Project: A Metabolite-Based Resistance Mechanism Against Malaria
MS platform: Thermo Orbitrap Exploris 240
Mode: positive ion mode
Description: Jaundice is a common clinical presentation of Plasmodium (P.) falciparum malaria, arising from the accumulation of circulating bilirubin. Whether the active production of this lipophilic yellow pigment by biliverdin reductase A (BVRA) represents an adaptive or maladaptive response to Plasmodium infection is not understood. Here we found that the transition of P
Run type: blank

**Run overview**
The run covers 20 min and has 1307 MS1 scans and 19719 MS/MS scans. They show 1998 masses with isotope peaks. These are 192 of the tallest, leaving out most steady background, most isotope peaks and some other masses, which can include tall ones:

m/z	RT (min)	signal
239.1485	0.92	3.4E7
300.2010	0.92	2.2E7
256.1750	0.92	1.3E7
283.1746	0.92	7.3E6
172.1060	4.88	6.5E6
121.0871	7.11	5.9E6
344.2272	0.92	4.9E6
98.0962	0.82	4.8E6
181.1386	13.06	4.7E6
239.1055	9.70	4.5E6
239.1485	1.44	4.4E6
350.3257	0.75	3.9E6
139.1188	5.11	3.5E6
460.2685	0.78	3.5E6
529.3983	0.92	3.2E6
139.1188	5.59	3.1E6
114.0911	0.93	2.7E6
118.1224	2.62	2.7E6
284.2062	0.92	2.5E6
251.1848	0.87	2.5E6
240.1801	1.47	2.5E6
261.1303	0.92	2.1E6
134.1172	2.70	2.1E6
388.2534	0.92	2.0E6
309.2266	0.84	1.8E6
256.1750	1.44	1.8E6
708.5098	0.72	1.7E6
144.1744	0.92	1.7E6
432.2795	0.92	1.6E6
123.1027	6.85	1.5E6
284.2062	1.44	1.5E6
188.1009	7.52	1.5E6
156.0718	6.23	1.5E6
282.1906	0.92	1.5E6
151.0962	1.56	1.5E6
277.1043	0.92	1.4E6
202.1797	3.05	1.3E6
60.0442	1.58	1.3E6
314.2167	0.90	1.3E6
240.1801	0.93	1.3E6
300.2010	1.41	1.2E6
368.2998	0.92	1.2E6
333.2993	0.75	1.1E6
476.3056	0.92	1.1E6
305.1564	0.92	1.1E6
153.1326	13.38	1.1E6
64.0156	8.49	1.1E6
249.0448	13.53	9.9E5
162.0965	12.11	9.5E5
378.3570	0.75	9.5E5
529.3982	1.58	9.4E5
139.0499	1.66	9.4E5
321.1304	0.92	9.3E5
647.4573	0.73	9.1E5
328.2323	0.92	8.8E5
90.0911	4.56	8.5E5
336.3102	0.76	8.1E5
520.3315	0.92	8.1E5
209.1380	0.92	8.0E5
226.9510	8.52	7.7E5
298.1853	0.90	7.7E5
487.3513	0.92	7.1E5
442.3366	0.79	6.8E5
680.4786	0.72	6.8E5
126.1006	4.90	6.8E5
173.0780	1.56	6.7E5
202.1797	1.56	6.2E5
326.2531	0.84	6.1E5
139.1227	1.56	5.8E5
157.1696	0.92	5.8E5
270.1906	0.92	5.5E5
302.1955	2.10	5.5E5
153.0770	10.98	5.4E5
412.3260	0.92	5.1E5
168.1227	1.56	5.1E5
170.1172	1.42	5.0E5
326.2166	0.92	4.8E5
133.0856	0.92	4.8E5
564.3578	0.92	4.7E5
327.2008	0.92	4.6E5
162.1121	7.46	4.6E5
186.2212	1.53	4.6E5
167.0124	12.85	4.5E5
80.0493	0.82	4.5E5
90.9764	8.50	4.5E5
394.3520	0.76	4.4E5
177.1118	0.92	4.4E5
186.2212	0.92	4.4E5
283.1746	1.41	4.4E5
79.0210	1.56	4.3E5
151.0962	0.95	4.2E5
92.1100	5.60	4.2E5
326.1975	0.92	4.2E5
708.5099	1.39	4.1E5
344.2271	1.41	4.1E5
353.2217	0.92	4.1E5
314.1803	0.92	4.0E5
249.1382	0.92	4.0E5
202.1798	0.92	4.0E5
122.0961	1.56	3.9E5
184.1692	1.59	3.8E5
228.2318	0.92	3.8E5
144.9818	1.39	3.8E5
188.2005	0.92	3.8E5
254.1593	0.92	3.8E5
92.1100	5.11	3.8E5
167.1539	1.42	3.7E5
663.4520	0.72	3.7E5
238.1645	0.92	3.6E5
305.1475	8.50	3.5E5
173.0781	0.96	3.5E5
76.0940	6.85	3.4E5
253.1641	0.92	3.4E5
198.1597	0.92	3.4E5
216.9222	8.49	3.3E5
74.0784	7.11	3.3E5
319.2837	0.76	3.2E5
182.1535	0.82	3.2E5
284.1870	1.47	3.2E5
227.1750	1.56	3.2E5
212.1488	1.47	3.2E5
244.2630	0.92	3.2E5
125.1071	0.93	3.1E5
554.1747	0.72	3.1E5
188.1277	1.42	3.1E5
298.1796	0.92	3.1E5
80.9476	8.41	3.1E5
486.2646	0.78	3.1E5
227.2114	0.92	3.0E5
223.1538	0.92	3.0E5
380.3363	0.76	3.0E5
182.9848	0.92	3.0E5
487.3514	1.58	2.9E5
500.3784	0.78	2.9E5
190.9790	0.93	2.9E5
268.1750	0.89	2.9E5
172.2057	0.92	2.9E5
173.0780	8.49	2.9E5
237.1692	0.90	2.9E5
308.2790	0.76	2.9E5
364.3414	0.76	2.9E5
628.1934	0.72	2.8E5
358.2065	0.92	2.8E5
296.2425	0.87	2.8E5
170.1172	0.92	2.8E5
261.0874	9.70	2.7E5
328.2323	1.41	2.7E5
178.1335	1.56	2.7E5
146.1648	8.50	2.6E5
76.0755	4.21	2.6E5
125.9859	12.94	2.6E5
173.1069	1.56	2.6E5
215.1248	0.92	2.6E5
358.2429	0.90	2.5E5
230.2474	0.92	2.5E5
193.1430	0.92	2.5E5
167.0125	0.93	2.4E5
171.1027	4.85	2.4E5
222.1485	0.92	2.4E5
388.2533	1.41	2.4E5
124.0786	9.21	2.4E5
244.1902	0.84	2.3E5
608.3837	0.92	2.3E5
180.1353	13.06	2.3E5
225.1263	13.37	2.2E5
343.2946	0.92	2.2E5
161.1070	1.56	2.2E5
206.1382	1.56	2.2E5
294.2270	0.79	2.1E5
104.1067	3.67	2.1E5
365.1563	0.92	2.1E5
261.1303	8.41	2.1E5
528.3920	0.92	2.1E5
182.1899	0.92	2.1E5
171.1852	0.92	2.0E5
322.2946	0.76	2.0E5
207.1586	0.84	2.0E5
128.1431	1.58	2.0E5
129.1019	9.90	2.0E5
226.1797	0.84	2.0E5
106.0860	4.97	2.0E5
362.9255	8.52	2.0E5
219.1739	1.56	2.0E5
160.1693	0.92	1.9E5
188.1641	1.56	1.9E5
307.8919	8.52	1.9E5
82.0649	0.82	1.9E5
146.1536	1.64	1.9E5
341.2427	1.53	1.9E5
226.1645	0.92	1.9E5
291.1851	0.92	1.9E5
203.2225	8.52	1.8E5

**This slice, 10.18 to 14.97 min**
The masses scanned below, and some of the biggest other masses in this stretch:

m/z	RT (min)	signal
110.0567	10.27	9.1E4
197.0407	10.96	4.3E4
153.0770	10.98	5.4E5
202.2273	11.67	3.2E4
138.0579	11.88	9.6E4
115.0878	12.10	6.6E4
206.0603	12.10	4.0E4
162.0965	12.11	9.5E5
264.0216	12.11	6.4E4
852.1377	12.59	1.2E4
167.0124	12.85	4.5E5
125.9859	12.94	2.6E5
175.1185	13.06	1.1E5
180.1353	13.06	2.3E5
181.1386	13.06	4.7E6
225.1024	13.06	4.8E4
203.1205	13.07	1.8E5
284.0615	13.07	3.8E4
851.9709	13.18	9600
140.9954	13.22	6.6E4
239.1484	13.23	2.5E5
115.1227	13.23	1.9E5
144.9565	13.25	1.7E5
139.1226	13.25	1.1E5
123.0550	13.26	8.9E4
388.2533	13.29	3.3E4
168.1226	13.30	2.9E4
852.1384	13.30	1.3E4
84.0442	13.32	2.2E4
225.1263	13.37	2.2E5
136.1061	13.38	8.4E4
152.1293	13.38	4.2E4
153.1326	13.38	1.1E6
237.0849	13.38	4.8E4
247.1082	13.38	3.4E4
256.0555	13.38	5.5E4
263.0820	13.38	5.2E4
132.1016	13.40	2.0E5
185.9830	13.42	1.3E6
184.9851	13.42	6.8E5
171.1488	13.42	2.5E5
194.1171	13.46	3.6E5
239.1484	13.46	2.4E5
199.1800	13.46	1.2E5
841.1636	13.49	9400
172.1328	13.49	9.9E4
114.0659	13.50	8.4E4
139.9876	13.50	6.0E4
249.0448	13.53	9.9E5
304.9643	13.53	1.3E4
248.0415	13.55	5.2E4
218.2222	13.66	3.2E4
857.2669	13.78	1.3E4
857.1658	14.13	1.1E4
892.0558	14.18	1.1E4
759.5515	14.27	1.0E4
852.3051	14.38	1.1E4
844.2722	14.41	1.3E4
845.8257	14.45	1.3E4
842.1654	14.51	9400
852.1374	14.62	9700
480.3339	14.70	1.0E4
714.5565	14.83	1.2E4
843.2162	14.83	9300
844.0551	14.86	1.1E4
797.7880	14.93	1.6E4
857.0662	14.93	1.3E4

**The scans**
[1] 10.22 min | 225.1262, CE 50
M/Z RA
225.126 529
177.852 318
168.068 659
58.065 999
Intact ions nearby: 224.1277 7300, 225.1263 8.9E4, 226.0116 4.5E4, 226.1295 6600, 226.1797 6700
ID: Best ion formula, uncertain: C8H21N2O3S+. Confidence 0.86.
Peak formulas, by exact mass:
58.065 = C3H8N+ (loss of C5H13NO3S)
168.068 = C5H14NO3S+ (loss of C3H7N)
225.126 = precursor

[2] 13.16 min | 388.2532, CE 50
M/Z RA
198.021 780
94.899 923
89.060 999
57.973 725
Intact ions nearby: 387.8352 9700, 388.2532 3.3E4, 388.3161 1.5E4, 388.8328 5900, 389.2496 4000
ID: [M+NH4]+ of C16H34O9; best candidate, uncertain: Octaethylene glycol, OCCOCCOCCOCCOCCOCCOCCOCCO. Much of the strong signal is not assigned to this ion.

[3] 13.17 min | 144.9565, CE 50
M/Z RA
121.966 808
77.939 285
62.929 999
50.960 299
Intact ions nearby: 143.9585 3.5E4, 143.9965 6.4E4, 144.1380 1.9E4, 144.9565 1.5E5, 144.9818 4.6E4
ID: Reads as inorganic or metal-containing ion. Confidence 0.65.

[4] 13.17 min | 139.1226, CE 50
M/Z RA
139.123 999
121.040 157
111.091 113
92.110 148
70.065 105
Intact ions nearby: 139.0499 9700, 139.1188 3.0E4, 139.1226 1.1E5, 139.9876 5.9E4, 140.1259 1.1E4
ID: The ion is C8H15N2+.

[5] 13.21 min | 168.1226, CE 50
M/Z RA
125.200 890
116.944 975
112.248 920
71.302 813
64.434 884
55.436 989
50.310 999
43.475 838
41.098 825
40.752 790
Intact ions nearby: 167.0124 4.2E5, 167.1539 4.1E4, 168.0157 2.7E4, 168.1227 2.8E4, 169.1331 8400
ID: The ion is C6H18NO4+. This ion alone may not settle the call. Much of the strong signal is not assigned to this ion. The spectrum may be mixed.

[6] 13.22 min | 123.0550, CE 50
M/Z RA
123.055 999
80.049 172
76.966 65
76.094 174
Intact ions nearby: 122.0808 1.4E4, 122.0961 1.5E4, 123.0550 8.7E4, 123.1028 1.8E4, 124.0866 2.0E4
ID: The ion is C6H7N2O+. A better scan would help confirm this.

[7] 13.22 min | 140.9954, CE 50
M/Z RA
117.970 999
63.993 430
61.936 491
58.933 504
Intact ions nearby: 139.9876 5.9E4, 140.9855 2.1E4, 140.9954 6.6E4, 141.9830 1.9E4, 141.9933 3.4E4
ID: Reads as inorganic or metal-containing ion. Confidence 0.80.

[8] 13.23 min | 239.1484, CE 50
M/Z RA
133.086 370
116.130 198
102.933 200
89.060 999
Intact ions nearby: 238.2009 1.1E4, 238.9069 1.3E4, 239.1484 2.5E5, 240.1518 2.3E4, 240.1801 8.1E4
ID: Likely formula C10H22O6 ([M+H]+, ion C10H23O6+). Confidence 0.89.
Peak formulas, by exact mass:
89.060 = C4H9O2+ (loss of C6H14O4)
133.086 = C6H13O3+ (loss of C4H10O3)
Chance of each structure for C10H22O6 [M+H]+:
pentaethylene glycol, OCCOCCOCCOCCOCCO, p=0.37
not listed, p=0.63

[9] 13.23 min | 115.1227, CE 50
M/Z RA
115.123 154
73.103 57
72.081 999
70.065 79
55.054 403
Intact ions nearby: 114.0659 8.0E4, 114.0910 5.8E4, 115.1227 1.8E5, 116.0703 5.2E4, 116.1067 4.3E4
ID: Likely formula C6H14N2 ([M+H]+, ion C6H15N2+). Confidence 0.74.
Peak formulas, by exact mass:
55.054 = C4H7+ (loss of C2H8N2)
70.065 = C4H8N+ (loss of C2H7N)
72.081 = C4H10N+ (loss of C2H5N)
115.123 = precursor
Chance of each structure for C6H14N2 [M+H]+:
2,4,5-trimethylimidazolidine, CC1NC(C)C(C)N1, p=0.05
2-methyl-1,3-diazepane, CC1NCCCCN1, p=0.04
N'-ethenylbutane-1,4-diamine, C=CNCCCCN, p=0.04
2-(aziridin-1-yl)-2-methylpropan-1-amine, CC(C)(CN)N1CC1, p=0.03
not listed, p=0.84

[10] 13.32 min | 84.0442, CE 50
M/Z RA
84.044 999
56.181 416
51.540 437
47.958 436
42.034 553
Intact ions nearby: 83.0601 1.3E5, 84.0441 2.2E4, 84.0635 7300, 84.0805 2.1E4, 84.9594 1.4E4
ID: Best ion formula, uncertain: C4H6NO+. Possibly formed in the source. The spectrum may be mixed.

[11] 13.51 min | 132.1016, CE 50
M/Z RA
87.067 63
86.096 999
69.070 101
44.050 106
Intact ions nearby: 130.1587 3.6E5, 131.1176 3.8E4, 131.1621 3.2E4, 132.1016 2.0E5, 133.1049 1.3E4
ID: Likely Leucine, CC(C)CC(N)C(=O)O or a close isomer (C6H13NO2, [M+H]+). Confidence 0.82. Likely class: Carboxylic acids and derivatives.
Peak formulas, by exact mass:
44.050 = C2H6N+ (loss of C4H8O2)
69.070 = C5H9+ (loss of CH5NO2)
86.096 = C5H12N+ (loss of CH2O2)

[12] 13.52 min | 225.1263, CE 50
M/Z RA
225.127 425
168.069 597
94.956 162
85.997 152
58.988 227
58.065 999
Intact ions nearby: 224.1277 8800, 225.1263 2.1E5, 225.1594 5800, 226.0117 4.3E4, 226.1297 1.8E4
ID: Best ion formula, uncertain: C8H21N2O3S+. Confidence 0.72.
Peak formulas, by exact mass:
58.065 = C3H8N+ (loss of C5H13NO3S)
168.069 = C5H14NO3S+ (loss of C3H7N)
225.127 = precursor

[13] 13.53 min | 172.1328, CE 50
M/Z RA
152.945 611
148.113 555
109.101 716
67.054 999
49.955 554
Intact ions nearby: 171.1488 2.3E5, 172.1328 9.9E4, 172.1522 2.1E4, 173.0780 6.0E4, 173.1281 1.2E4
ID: The ion is C9H18NO2+. Much of the strong signal is not assigned to this ion.

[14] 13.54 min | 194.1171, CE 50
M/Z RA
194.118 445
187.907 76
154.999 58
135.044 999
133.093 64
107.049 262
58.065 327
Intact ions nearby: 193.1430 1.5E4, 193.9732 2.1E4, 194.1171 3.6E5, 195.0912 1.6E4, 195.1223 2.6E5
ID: Neutral losses: C3H9N to 135.044. No formula scored well. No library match.

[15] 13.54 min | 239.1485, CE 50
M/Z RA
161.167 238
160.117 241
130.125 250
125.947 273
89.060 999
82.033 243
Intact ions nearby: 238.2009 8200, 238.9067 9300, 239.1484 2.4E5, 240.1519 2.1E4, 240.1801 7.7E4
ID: Best ion formula, uncertain: C10H23O6+. Much of the strong signal is not assigned to this ion.

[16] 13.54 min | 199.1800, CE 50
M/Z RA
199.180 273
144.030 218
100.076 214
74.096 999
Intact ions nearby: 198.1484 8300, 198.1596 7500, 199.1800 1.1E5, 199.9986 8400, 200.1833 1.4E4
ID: Likely formula C11H22N2O ([M+H]+, ion C11H23N2O+). Confidence 0.88. Likely class: Organic carbonic acids and derivatives.
Peak formulas, by exact mass:
74.096 = C4H12N+ (loss of C7H11NO)
100.076 = C5H10NO+ (loss of C6H13N)
199.180 = precursor
Chance of each structure for C11H22N2O [M+H]+:
3-cyclohexyl-1,1-diethylurea, CCN(CC)C(=O)NC1CCCCC1, p=0.26
not listed, p=0.74

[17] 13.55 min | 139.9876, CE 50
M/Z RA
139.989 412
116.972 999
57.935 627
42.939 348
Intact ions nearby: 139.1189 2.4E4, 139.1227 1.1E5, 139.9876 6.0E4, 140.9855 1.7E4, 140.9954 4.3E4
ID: Reads as inorganic or metal-containing ion. A better scan would help confirm this. Confidence 0.78.

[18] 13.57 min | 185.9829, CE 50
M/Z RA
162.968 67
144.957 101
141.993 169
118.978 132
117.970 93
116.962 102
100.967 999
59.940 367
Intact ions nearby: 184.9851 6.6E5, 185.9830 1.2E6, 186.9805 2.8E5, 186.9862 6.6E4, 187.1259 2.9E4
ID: Reads as inorganic or metal-containing ion. Confidence 0.80.

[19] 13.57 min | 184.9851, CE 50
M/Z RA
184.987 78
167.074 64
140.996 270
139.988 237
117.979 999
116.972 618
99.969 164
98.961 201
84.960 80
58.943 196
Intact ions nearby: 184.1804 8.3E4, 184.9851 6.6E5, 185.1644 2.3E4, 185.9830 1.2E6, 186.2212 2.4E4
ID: Reads as inorganic or metal-containing ion. Confidence 0.80.

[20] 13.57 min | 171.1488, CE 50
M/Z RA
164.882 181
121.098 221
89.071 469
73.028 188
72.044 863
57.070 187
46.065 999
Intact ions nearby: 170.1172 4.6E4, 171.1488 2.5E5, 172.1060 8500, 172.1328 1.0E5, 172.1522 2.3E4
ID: Likely 3-Cyclohexyl-1,1-dimethylurea, CN(C)C(=O)NC1CCCCC1 (C9H18N2O, [M+H]+). Confidence 0.87. Likely class: Organic carbonic acids and derivatives.
Peak formulas, by exact mass:
46.065 = C2H8N+ (loss of C7H11NO)
57.070 = C4H9+ (loss of C5H10N2O)
72.044 = C3H6NO+ (loss of C6H13N)
89.071 = C3H9N2O+ (loss of C6H10)
Chance of each structure for C9H18N2O [M+H]+:
3-Cyclohexyl-1,1-dimethylurea, CN(C)C(=O)NC1CCCCC1, p=0.87
not listed, p=0.13

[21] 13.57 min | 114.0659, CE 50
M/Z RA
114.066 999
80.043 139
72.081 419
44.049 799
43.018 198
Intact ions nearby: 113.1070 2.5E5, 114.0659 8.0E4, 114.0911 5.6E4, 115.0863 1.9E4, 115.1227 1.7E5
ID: Likely formula C4H7N3O ([M+H]+, ion C4H8N3O+). Confidence 0.73. The spectrum may be mixed.
Peak formulas, by exact mass:
43.018 = C2H3O+ (loss of C2H5N3)
44.049 = C2H6N+ (loss of C2H2N2O)
114.066 = precursor

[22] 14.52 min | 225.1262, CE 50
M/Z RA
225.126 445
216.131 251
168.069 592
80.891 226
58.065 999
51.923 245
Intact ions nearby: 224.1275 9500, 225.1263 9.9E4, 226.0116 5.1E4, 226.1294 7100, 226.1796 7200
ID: The ion is C8H21N2O3S+. A better scan would help confirm this. Confidence 0.97.
Peak formulas, by exact mass:
58.065 = C3H8N+ (loss of C5H13NO3S)
168.069 = C5H14NO3S+ (loss of C3H7N)
225.126 = precursor

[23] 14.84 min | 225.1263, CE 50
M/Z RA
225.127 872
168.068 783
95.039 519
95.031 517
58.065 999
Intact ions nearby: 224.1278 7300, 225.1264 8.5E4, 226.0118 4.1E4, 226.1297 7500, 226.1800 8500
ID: Best ion formula, uncertain: C8H21N2O3S+. Confidence 0.70.
Peak formulas, by exact mass:
58.065 = C3H8N+ (loss of C5H13NO3S)
168.068 = C5H14NO3S+ (loss of C3H7N)
225.127 = precursor

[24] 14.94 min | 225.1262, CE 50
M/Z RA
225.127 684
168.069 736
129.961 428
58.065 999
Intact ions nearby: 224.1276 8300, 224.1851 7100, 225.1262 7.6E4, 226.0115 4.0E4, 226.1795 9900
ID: Best ion formula, uncertain: C8H21N2O3S+. Confidence 0.82.
Peak formulas, by exact mass:
58.065 = C3H8N+ (loss of C5H13NO3S)
168.069 = C5H14NO3S+ (loss of C3H7N)
225.127 = precursor

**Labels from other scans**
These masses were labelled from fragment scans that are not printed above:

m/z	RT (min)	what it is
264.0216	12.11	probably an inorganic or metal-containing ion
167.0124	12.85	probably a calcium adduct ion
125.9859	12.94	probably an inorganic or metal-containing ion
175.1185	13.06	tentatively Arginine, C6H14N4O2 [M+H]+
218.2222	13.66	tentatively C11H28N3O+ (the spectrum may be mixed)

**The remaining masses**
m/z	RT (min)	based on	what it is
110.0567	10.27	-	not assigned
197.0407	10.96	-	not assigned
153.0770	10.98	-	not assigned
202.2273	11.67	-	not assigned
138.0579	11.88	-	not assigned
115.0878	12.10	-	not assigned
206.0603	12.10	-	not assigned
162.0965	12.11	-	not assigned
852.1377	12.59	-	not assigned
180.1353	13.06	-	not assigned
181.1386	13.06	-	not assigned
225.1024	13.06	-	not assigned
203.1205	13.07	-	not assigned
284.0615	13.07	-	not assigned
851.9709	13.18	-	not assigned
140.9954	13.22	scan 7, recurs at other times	probably an inorganic or metal-containing ion (perhaps background, or a peak's tail)
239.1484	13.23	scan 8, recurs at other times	probably C10H22O6 [M+H]+ (perhaps background, or a peak's tail)
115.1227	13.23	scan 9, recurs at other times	probably C6H14N2 [M+H]+ (perhaps background, or a peak's tail)
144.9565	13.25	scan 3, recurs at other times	probably an inorganic or metal-containing ion (perhaps background, or a peak's tail)
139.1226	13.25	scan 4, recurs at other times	probably C8H15N2+ (perhaps background, or a peak's tail)
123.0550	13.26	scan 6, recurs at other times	probably C6H7N2O+ (perhaps background, or a peak's tail)
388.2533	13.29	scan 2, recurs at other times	tentatively Octaethylene glycol, C16H34O9 [M+NH4]+ (the spectrum may be mixed), usually a lab contaminant (perhaps background, or a peak's tail)
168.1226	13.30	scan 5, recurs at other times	probably C6H18NO4+ (the spectrum may be mixed) (perhaps background, or a peak's tail)
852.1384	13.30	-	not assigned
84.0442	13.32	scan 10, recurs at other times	tentatively C4H6NO+ (the spectrum may be mixed) (perhaps background, or a peak's tail)
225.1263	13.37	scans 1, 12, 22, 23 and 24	tentatively C8H21N2O3S+, which with 247.1082 and 263.0820 fits [M+H]+ of C8H20N2O3S
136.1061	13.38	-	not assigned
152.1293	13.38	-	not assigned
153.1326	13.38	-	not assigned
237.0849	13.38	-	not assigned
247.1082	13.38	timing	probably [M+Na]+ of the molecule that gives 225.1263 (tentatively C8H20N2O3S)
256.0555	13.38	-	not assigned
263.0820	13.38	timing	probably [M+K]+ of the molecule that gives 225.1263 (tentatively C8H20N2O3S)
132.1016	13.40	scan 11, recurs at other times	likely Leucine or an isomer, C6H13NO2 [M+H]+ (perhaps background, or a peak's tail)
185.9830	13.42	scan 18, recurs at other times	probably an inorganic or metal-containing ion (perhaps background, or a peak's tail)
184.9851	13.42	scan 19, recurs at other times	probably an inorganic or metal-containing ion (perhaps background, or a peak's tail)
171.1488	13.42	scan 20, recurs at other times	likely 3-Cyclohexyl-1,1-dimethylurea, C9H18N2O [M+H]+ (perhaps background, or a peak's tail)
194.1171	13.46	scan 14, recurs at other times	not assigned (perhaps background, or a peak's tail)
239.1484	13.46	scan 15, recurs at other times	tentatively C10H23O6+ (the spectrum may be mixed) (perhaps background, or a peak's tail)
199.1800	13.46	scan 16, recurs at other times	probably C11H22N2O [M+H]+ (perhaps background, or a peak's tail)
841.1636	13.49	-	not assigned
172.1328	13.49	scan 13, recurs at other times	probably C9H18NO2+ (the spectrum may be mixed) (perhaps background, or a peak's tail)
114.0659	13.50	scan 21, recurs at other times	probably C4H7N3O [M+H]+ (the spectrum may be mixed) (perhaps background, or a peak's tail)
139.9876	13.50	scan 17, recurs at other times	probably an inorganic or metal-containing ion (perhaps background, or a peak's tail)
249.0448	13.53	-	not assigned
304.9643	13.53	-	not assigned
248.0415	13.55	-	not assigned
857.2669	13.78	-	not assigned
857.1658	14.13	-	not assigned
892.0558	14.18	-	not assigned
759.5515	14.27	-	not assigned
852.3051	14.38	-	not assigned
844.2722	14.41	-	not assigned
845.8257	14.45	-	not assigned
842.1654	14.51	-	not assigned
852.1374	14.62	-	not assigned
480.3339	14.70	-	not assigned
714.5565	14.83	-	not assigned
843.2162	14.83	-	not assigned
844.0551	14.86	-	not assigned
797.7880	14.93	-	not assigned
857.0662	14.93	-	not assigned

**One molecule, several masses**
- At 13.37 min, 3 masses probably come from one molecule, C8H20N2O3S: 225.1263 [M+H]+, 247.1082 [M+Na]+ and 263.0820 [M+K]+.